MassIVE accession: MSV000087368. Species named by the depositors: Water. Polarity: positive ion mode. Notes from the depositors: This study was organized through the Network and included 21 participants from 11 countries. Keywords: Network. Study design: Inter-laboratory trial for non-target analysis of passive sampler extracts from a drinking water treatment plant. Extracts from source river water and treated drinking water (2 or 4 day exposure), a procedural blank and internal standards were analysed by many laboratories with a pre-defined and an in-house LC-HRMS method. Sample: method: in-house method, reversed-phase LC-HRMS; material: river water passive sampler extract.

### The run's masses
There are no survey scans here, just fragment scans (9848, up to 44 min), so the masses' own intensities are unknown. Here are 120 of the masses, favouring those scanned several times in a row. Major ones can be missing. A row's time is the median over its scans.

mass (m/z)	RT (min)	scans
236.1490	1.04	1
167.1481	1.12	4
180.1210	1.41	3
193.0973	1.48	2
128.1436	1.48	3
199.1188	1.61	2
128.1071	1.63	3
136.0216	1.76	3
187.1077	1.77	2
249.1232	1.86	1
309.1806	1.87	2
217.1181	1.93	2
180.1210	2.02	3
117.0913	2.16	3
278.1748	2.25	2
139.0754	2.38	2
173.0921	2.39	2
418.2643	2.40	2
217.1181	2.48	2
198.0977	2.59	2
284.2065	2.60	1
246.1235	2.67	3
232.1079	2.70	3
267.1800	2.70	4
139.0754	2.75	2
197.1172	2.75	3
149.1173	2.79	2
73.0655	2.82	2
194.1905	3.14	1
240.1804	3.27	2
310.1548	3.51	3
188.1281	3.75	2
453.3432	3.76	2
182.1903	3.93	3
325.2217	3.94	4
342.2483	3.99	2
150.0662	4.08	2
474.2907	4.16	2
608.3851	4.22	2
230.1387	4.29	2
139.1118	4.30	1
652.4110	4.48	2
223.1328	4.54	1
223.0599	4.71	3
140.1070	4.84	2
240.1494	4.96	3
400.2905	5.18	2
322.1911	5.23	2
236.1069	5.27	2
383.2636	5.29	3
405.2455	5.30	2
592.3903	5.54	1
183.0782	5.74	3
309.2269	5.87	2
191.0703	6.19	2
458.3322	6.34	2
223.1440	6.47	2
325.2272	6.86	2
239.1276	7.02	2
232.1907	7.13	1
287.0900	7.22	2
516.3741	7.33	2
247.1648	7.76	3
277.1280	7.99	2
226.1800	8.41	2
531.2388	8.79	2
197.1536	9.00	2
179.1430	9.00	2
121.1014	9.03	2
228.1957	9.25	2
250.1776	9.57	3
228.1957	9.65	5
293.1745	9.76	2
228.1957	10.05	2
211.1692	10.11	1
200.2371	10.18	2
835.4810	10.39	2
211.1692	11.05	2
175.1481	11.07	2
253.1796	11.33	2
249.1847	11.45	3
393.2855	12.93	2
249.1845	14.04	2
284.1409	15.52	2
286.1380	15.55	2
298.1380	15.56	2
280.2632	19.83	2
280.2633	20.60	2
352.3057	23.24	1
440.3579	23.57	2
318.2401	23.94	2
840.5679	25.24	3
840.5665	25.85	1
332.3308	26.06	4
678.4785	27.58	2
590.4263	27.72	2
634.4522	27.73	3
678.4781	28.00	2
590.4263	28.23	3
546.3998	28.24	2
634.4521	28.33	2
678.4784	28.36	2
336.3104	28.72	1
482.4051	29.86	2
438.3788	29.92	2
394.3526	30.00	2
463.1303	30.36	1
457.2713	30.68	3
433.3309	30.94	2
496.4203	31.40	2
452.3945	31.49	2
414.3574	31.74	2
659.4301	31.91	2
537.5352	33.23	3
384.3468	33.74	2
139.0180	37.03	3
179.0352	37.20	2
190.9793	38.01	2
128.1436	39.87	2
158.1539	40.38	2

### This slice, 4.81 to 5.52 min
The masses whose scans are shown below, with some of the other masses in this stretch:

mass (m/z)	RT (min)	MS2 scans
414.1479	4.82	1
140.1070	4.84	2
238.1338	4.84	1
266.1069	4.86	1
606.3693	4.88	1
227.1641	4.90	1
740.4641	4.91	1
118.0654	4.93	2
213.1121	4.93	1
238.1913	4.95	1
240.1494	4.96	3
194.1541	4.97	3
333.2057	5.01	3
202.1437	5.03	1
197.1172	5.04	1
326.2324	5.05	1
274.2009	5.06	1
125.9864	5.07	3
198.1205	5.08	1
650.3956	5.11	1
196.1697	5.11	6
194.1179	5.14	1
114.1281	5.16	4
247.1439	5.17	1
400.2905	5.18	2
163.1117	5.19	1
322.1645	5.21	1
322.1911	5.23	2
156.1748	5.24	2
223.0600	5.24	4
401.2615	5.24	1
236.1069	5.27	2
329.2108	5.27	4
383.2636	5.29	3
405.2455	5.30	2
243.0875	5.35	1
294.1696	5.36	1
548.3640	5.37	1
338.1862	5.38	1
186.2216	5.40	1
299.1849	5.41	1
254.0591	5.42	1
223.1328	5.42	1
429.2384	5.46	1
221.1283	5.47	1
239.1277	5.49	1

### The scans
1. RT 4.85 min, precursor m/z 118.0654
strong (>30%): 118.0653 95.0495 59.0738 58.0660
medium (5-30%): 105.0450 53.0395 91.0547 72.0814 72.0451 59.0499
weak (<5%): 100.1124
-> Best ion formula, uncertain: C8H8N+. The call may need more than this one scan.

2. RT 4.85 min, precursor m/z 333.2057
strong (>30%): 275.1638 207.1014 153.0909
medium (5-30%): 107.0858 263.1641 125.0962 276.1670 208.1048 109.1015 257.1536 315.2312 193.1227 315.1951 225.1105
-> Tentatively Cannabichromanon, CCCCCc1cc(O)c2c(c1)OC(C)(C)C(CCC(C)=O)C2=O or a related isomer (C20H28O4, [M+H]+). Confidence 0.52. Class: Benzopyrans.
Assigned peaks: m/z 107.0858 C8H11+; m/z 109.1015 C8H13+; m/z 125.0962 C8H13O+; m/z 153.0909 C9H13O2+; m/z 193.1227 C12H17O2+; m/z 207.1014 C12H15O3+; m/z 257.1536 C17H21O2+ (C3H8O2 lost); m/z 263.1641 C16H23O3+ (C4H6O lost); m/z 275.1638 C17H23O3+ (C3H6O lost); m/z 315.1951 C20H27O3+ (H2O lost)
Chance of each structure for C20H28O4 [M+H]+: Cannabichromanon, CCCCCc1cc(O)c2c(c1)OC(C)(C)C(CCC(C)=O)C2=O, p=0.47; not listed, p=0.53

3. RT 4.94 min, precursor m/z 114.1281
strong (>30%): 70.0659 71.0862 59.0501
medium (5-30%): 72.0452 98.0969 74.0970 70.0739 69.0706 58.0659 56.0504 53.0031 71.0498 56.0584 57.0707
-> Best ion formula, uncertain: C7H16N+. Confidence 0.67.
Assigned peaks: m/z 56.0504 C3H6N+ (C4H10 lost); m/z 57.0707 C4H9+ (C3H7N lost); m/z 58.0659 C3H8N+ (C4H8 lost); m/z 69.0706 C5H9+ (C2H7N lost); m/z 70.0659 C4H8N+ (C3H8 lost); m/z 71.0862 C5H11+ (C2H5N lost); m/z 74.0970 C4H12N+ (C3H4 lost); m/z 98.0969 C6H12N+ (CH4 lost)

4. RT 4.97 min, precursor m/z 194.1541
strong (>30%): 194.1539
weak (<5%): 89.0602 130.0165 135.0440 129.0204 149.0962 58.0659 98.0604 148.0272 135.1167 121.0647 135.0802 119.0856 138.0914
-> Neutral losses: C2H7N to 149.0962, C4H8 to 138.0914, C3H9N to 135.0802. By mass alone: 149.0962 C10H13O+, 138.0914 C8H12NO+, 135.1167 C10H15+, 135.0802 C9H11O+, 121.0647 C8H9O+, 119.0856 C9H11+, 98.0604 C5H8NO+.

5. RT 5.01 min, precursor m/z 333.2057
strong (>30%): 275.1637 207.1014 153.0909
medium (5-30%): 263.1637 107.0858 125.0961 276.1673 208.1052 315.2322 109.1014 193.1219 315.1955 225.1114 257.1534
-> Tentatively Cannabichromanon, CCCCCc1cc(O)c2c(c1)OC(C)(C)C(CCC(C)=O)C2=O or a related isomer (C20H28O4, [M+H]+). Confidence 0.52. Class: Benzopyrans.
Assigned peaks: m/z 107.0858 C8H11+; m/z 109.1014 C8H13+; m/z 125.0961 C8H13O+; m/z 153.0909 C9H13O2+; m/z 193.1219 C12H17O2+; m/z 207.1014 C12H15O3+; m/z 225.1114 C12H17O4+; m/z 257.1534 C17H21O2+ (C3H8O2 lost); m/z 263.1637 C16H23O3+ (C4H6O lost); m/z 275.1637 C17H23O3+ (C3H6O lost); m/z 315.1955 C20H27O3+ (H2O lost)
Chance of each structure for C20H28O4 [M+H]+: Cannabichromanon, CCCCCc1cc(O)c2c(c1)OC(C)(C)C(CCC(C)=O)C2=O, p=0.47; not listed, p=0.53

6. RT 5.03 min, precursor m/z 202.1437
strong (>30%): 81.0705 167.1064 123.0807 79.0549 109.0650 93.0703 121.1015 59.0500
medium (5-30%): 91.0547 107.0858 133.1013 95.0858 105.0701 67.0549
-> Likely formula C10H16O3 ([M+NH4]+, ion C10H20NO3+). Confidence 0.96.
Assigned peaks: m/z 59.0500 C3H7O+; m/z 67.0549 C5H7+; m/z 79.0549 C6H7+; m/z 81.0705 C6H9+; m/z 91.0547 C7H7+; m/z 93.0703 C7H9+; m/z 95.0858 C7H11+; m/z 105.0701 C8H9+; m/z 107.0858 C8H11+; m/z 109.0650 C7H9O+; m/z 121.1015 C9H13+; m/z 123.0807 C8H11O+; m/z 167.1064 C10H15O2+ (H2O + NH3 lost)

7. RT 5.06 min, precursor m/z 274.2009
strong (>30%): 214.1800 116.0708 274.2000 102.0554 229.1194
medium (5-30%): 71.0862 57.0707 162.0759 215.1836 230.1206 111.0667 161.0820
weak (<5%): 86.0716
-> Likely formula C14H27NO4 ([M+H]+, ion C14H28NO4+). Confidence 0.94. Class: Carboxylic acids and derivatives.
Assigned peaks: m/z 57.0707 C4H9+; m/z 71.0862 C5H11+; m/z 102.0554 C4H8NO2+; m/z 116.0708 C5H10NO2+; m/z 162.0759 C6H12NO4+; m/z 214.1800 C12H24NO2+ (C2H4O2 lost); m/z 274.2000 C14H28NO4+ precursor
Chance of each structure for C14H27NO4 [M+H]+: 3-[2-carboxyethyl(octyl)amino]propanoic acid, CCCCCCCCN(CCC(=O)O)CCC(=O)O, p=0.36; 3-[2-carboxyethyl(2-ethylhexyl)amino]propanoic acid, CCCCC(CC)CN(CCC(=O)O)CCC(=O)O, p=0.18; not listed, p=0.46

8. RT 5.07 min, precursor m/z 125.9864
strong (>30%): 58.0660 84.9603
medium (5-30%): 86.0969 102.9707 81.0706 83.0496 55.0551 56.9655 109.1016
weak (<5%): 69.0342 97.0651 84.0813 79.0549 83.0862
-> No annotation.

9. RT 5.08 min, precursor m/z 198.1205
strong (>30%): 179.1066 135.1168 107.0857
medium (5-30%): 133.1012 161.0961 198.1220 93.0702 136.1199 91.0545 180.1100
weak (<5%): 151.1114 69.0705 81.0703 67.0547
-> [M+H]+ of C11H16O3, probably Loliolide, CC1(C)CC(O)CC2(C)OC(=O)C=C12. Confidence 0.79. Class: Benzofurans. What was isolated is the M+1 isotope of that ion.

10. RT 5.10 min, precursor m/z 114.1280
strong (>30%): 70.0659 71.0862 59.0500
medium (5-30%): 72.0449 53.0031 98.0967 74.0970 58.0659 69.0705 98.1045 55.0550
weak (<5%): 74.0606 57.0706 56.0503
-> Best ion formula, uncertain: C7H16N+. Confidence 0.67.
Assigned peaks: m/z 55.0550 C4H7+ (C3H9N lost); m/z 57.0706 C4H9+ (C3H7N lost); m/z 58.0659 C3H8N+ (C4H8 lost); m/z 69.0705 C5H9+ (C2H7N lost); m/z 70.0659 C4H8N+ (C3H8 lost); m/z 71.0862 C5H11+ (C2H5N lost); m/z 74.0970 C4H12N+ (C3H4 lost); m/z 98.0967 C6H12N+ (CH4 lost)

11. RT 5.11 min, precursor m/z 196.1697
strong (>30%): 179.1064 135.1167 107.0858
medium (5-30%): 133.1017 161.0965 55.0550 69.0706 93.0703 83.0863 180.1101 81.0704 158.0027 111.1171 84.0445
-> Best ion formula, uncertain: C12H22NO+. Confidence 0.65.
Assigned peaks: m/z 55.0550 C4H7+; m/z 69.0706 C5H9+; m/z 81.0704 C6H9+; m/z 83.0863 C6H11+; m/z 84.0445 C4H6NO+; m/z 93.0703 C7H9+; m/z 107.0858 C8H11+ (C4H11NO lost); m/z 111.1171 C8H15+ (C4H7NO lost); m/z 133.1017 C10H13+; m/z 135.1167 C10H15+ (C2H7NO lost)

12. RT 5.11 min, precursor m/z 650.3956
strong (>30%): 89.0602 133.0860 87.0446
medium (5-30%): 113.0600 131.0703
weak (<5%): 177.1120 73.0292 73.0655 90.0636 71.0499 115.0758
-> Likely formula C28H56O15 ([M+NH4]+, ion C28H60NO15+). Confidence 0.90.
Assigned peaks: m/z 73.0292 C3H5O2+; m/z 87.0446 C4H7O2+; m/z 89.0602 C4H9O2+; m/z 113.0600 C6H9O2+; m/z 131.0703 C6H11O3+; m/z 133.0860 C6H13O3+; m/z 177.1120 C8H17O4+
Chance of each structure: COC(=O)CCOCCOCCOCCOCCOCCOCCOCCOCCOCCOCCOCCOCCO as [M+NH4]+, p=0.24; CC(=O)OCCOCCOCCOCCOCCOCCOCCOCCOCCOCCOCCOCCOCCO as [M+NH4]+, p=0.09; NOCCOCCOCCOCCOCCOCCOCCOCCOCCOCCOCCOCCOCCOCCO as [M+H]+, p=0.07; O=CCOCCOCCOCCOCCOCCOCCOCCOCCOCCOCCOCCOCCOCCO as [M+NH4]+ (in silico), p=0.03; not listed, p=0.57

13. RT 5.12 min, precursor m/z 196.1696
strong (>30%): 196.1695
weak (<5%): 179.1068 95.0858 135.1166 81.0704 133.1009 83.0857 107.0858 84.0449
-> Best ion formula, uncertain: C12H22NO+. Confidence 0.73.
Assigned peaks: m/z 81.0704 C6H9+; m/z 83.0857 C6H11+; m/z 84.0449 C4H6NO+; m/z 95.0858 C7H11+; m/z 107.0858 C8H11+ (C4H11NO lost); m/z 133.1009 C10H13+; m/z 135.1166 C10H15+ (C2H7NO lost); m/z 196.1695 C12H22NO+ precursor
Chance of each structure for C12H21NO [M+H]+: CC1CCC2C(C1)C2(C)CCC(N)=O (in silico), p=0.05; Cornifronin A, CCCCC(C)C=C(C)C=CC(N)=O, p=0.04; 5,9-dimethyldeca-4,8-dienamide, CC(C)=CCCC(C)=CCCC(N)=O, p=0.04; CC12CCC(CC1=CC(N)O)C2(C)C, p=0.03; not listed, p=0.84

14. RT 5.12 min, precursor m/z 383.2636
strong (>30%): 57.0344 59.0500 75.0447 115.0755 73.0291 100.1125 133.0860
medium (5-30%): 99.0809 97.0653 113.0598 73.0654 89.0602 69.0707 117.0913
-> Likely formula C18H38O8 ([M+H]+, ion C18H39O8+). Confidence 0.84. Class: Organooxygen compounds.
Assigned peaks: m/z 57.0344 C3H5O+; m/z 59.0500 C3H7O+; m/z 69.0707 C5H9+; m/z 73.0291 C3H5O2+; m/z 73.0654 C4H9O+; m/z 75.0447 C3H7O2+; m/z 89.0602 C4H9O2+; m/z 97.0653 C6H9O+; m/z 99.0809 C6H11O+; m/z 113.0598 C6H9O2+; m/z 115.0755 C6H11O2+; m/z 117.0913 C6H13O2+; m/z 133.0860 C6H13O3+

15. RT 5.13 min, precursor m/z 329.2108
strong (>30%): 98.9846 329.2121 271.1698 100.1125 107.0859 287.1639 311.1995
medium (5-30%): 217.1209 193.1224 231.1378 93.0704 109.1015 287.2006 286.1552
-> Likely formula C21H28O3 ([M+H]+, ion C21H29O3+). Confidence 0.81. Class: Benzopyrans.
Assigned peaks: m/z 93.0704 C7H9+; m/z 107.0859 C8H11+; m/z 109.1015 C8H13+; m/z 193.1224 C12H17O2+; m/z 231.1378 C15H19O2+ (C6H10O lost); m/z 271.1698 C18H23O2+ (C3H6O lost); m/z 287.1639 C18H23O3+ (C3H6 lost); m/z 287.2006 C19H27O2+ (C2H2O lost); m/z 329.2121 C21H29O3+ precursor
Chance of each structure for C21H28O3 [M+H]+: CCCCCc1cc(O)c2c(c1)OC(C)(C)C1=C2C(=O)C(C)CC1, p=0.08; CCCCCc1cc(O)c2c(c1)OC(C)(C)C1=C2CC(C)CC1=O, p=0.08; not listed, p=0.84

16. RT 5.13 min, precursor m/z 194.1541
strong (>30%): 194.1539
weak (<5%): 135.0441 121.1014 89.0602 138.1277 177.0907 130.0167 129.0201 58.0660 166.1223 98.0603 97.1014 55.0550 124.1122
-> Best ion formula, uncertain: C12H20NO+. The call may need more than this one scan. Confidence 0.62.
Assigned peaks: m/z 55.0550 C4H7+; m/z 58.0660 C3H8N+; m/z 97.1014 C7H13+ (C5H7NO lost); m/z 98.0603 C5H8NO+ (C7H12 lost); m/z 121.1014 C9H13+ (C3H7NO lost); m/z 124.1122 C8H14N+ (C4H6O lost); m/z 138.1277 C9H16N+ (C3H4O lost); m/z 166.1223 C10H16NO+ (C2H4 lost); m/z 194.1539 C12H20NO+ precursor

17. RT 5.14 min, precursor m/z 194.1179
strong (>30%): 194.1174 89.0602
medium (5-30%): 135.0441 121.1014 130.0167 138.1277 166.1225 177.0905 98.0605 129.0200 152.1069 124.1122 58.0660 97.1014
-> Best ion formula, uncertain: C11H16NO2+. Confidence 0.88.
Assigned peaks: m/z 58.0660 C3H8N+; m/z 97.1014 C7H13+ (C4H3NO2 lost); m/z 98.0605 C5H8NO+ (C6H8O lost); m/z 121.1014 C9H13+ (C2H3NO2 lost); m/z 124.1122 C8H14N+ (C3H2O2 lost); m/z 135.0441 C8H7O2+ (C3H9N lost); m/z 138.1277 C9H16N+ (C2O2 lost); m/z 152.1069 C9H14NO+ (C2H2O lost); m/z 166.1225 C10H16NO+ (CO lost); m/z 177.0905 C11H13O2+ (NH3 lost); m/z 194.1174 C11H16NO2+ precursor

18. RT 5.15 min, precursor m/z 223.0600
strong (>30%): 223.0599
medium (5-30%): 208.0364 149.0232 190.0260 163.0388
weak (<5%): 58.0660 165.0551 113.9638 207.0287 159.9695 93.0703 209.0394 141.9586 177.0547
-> Tentatively Isofraxidin, COc1cc2ccc(=O)oc2c(OC)c1O or a related isomer (C11H10O5, [M+H]+). Confidence 0.62.
Assigned peaks: m/z 93.0703 C7H9+; m/z 149.0232 C8H5O3+ (C3H6O2 lost); m/z 163.0388 C9H7O3+ (C2H4O2 lost); m/z 165.0551 C9H9O3+ (C2H2O2 lost); m/z 177.0547 C10H9O3+ (CH2O2 lost); m/z 190.0260 C10H6O4+•; m/z 207.0287 C10H7O5+ (CH4 lost); m/z 208.0364 C10H8O5+•; m/z 223.0599 C11H11O5+ precursor

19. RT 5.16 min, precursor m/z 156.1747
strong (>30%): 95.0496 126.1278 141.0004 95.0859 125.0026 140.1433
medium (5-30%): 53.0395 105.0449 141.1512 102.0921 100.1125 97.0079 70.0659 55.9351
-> Best ion formula, uncertain: C10H22N+. Much of the strong signal is not assigned to this ion.

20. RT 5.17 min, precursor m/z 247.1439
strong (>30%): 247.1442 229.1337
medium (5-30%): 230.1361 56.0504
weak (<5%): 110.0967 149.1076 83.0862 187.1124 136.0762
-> The ion is C14H19N2O2+. Confidence 1.00.
Assigned peaks: m/z 56.0504 C3H6N+; m/z 110.0967 C7H12N+; m/z 149.1076 C9H13N2+ (C5H6O2 lost); m/z 229.1337 C14H17N2O+ (H2O lost); m/z 247.1442 C14H19N2O2+ precursor

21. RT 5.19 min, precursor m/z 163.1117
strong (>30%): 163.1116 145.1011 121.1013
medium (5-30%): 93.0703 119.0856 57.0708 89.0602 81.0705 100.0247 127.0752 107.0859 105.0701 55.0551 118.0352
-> The ion is C11H15O+. Confidence 1.00.
Assigned peaks: m/z 55.0551 C4H7+; m/z 57.0708 C4H9+; m/z 81.0705 C6H9+ (C5H6O lost); m/z 93.0703 C7H9+ (C4H6O lost); m/z 105.0701 C8H9+ (C3H6O lost); m/z 107.0859 C8H11+ (C3H4O lost); m/z 119.0856 C9H11+ (C2H4O lost); m/z 121.1013 C9H13+ (C2H2O lost); m/z 145.1011 C11H13+ (H2O lost); m/z 163.1116 C11H15O+ precursor

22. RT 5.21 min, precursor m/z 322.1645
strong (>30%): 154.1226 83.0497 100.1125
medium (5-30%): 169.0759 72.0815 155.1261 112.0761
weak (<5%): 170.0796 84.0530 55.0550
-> By mass alone: 154.1226 C9H16NO+, 112.0761 C6H10NO+, 100.1125 C6H14N+.

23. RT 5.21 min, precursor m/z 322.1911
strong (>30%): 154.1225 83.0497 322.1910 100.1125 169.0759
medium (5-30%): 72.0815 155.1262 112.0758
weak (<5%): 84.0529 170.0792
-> Best ion formula, uncertain: C20H24N3O+. Confidence 0.83.
Assigned peaks: m/z 72.0815 C4H10N+; m/z 83.0497 C5H7O+; m/z 100.1125 C6H14N+; m/z 112.0758 C6H10NO+; m/z 154.1225 C9H16NO+; m/z 169.0759 C11H9N2+; m/z 322.1910 C20H24N3O+ precursor

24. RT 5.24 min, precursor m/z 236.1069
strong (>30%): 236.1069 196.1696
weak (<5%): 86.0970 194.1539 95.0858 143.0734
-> The ion is C16H14NO+.

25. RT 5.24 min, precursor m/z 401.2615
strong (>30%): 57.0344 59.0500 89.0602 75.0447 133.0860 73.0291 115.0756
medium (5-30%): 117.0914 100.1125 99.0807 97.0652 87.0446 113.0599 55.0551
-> By mass alone: 133.0860 C6H13O3+, 117.0914 C6H13O2+, 115.0756 C6H11O2+, 113.0599 C6H9O2+, 100.1125 C6H14N+, 99.0807 C6H11O+, 97.0652 C6H9O+.

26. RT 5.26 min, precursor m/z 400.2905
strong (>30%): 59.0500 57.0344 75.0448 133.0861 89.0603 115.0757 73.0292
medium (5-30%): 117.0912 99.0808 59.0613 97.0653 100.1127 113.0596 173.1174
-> Likely formula C18H38O8 ([M+NH4]+, ion C18H42NO8+). Confidence 0.98. Class: Organooxygen compounds.
Assigned peaks: m/z 57.0344 C3H5O+; m/z 59.0500 C3H7O+; m/z 73.0292 C3H5O2+; m/z 75.0448 C3H7O2+; m/z 89.0603 C4H9O2+; m/z 97.0653 C6H9O+; m/z 99.0808 C6H11O+; m/z 113.0596 C6H9O2+; m/z 115.0757 C6H11O2+; m/z 117.0912 C6H13O2+; m/z 133.0861 C6H13O3+; m/z 173.1174 C9H17O3+

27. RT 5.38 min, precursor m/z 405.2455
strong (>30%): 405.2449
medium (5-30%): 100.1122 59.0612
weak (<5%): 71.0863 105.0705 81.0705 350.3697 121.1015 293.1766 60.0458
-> This mass peaks at the same time as that of scan 14, and the two masses fit one molecule, C18H38O8, as [M+H]+ there and [M+Na]+ here. That would make the ion C18H38NaO8+.

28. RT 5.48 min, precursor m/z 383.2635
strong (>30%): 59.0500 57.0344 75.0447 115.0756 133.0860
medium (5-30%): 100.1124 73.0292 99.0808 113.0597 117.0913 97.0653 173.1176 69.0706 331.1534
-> Likely formula C18H38O8 ([M+H]+, ion C18H39O8+). Confidence 0.84.
Assigned peaks: m/z 57.0344 C3H5O+; m/z 59.0500 C3H7O+; m/z 69.0706 C5H9+; m/z 73.0292 C3H5O2+; m/z 75.0447 C3H7O2+; m/z 97.0653 C6H9O+; m/z 99.0808 C6H11O+; m/z 113.0597 C6H9O2+; m/z 115.0756 C6H11O2+; m/z 117.0913 C6H13O2+; m/z 133.0860 C6H13O3+; m/z 173.1176 C9H17O3+

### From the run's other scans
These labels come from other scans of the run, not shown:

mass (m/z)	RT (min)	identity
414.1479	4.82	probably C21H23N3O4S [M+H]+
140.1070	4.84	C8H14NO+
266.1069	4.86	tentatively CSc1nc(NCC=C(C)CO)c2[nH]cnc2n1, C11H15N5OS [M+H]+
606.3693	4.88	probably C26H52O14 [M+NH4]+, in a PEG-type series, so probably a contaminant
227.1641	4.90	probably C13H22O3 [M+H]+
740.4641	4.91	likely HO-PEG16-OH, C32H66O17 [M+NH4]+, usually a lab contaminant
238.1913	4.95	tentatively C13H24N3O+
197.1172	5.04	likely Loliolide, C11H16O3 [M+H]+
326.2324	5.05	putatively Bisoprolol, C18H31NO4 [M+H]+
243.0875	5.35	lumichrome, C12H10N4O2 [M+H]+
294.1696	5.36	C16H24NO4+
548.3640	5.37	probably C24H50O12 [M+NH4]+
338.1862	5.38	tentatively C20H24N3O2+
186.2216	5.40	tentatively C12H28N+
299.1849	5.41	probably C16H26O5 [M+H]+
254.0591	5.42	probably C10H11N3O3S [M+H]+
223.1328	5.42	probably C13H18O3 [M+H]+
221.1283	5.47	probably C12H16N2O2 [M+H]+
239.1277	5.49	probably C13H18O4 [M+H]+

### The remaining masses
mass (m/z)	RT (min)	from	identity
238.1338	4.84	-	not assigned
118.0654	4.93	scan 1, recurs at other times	tentatively C8H8N+ (perhaps background, or a peak's tail)
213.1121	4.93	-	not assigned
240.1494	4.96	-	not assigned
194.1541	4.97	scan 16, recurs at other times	tentatively C12H20NO+ (perhaps background, or a peak's tail)
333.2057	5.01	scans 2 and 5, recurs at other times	tentatively Cannabichromanon or an isomer, C20H28O4 [M+H]+ (perhaps background, or a peak's tail)
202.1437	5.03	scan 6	probably C10H16O3 [M+NH4]+
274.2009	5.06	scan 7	probably C14H27NO4 [M+H]+
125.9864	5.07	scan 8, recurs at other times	not assigned (perhaps background, or a peak's tail)
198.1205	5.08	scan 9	perhaps an isotope peak of C11H17O3+
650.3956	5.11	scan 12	probably C28H56O15 [M+NH4]+, in a PEG-type series, so probably a contaminant
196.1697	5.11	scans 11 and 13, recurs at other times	tentatively C12H22NO+ (perhaps background, or a peak's tail)
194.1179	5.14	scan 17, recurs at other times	tentatively C11H16NO2+ (perhaps background, or a peak's tail)
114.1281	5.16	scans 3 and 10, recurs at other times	tentatively C7H16N+ (perhaps background, or a peak's tail)
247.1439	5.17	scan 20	C14H19N2O2+
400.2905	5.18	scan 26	probably C18H38O8 [M+NH4]+
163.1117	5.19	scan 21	C11H15O+
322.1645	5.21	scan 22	not assigned
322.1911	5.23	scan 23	tentatively C20H24N3O+
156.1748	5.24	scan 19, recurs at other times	tentatively C10H22N+ (the spectrum may be mixed) (perhaps background, or a peak's tail)
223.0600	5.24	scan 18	tentatively Isofraxidin or an isomer, C11H10O5 [M+H]+
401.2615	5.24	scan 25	not assigned
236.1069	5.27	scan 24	probably C16H14NO+
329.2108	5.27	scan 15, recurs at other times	probably C21H28O3 [M+H]+ (perhaps background, or a peak's tail)
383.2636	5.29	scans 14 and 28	probably C18H38O8 [M+H]+
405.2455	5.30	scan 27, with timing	probably [M+Na]+ of the molecule that gives 383.2636 (C18H38O8)
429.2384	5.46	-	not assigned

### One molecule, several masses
- At 5.29 min, 2 masses probably come from one molecule, C18H38O8: 383.2636 [M+H]+ and 405.2455 [M+Na]+.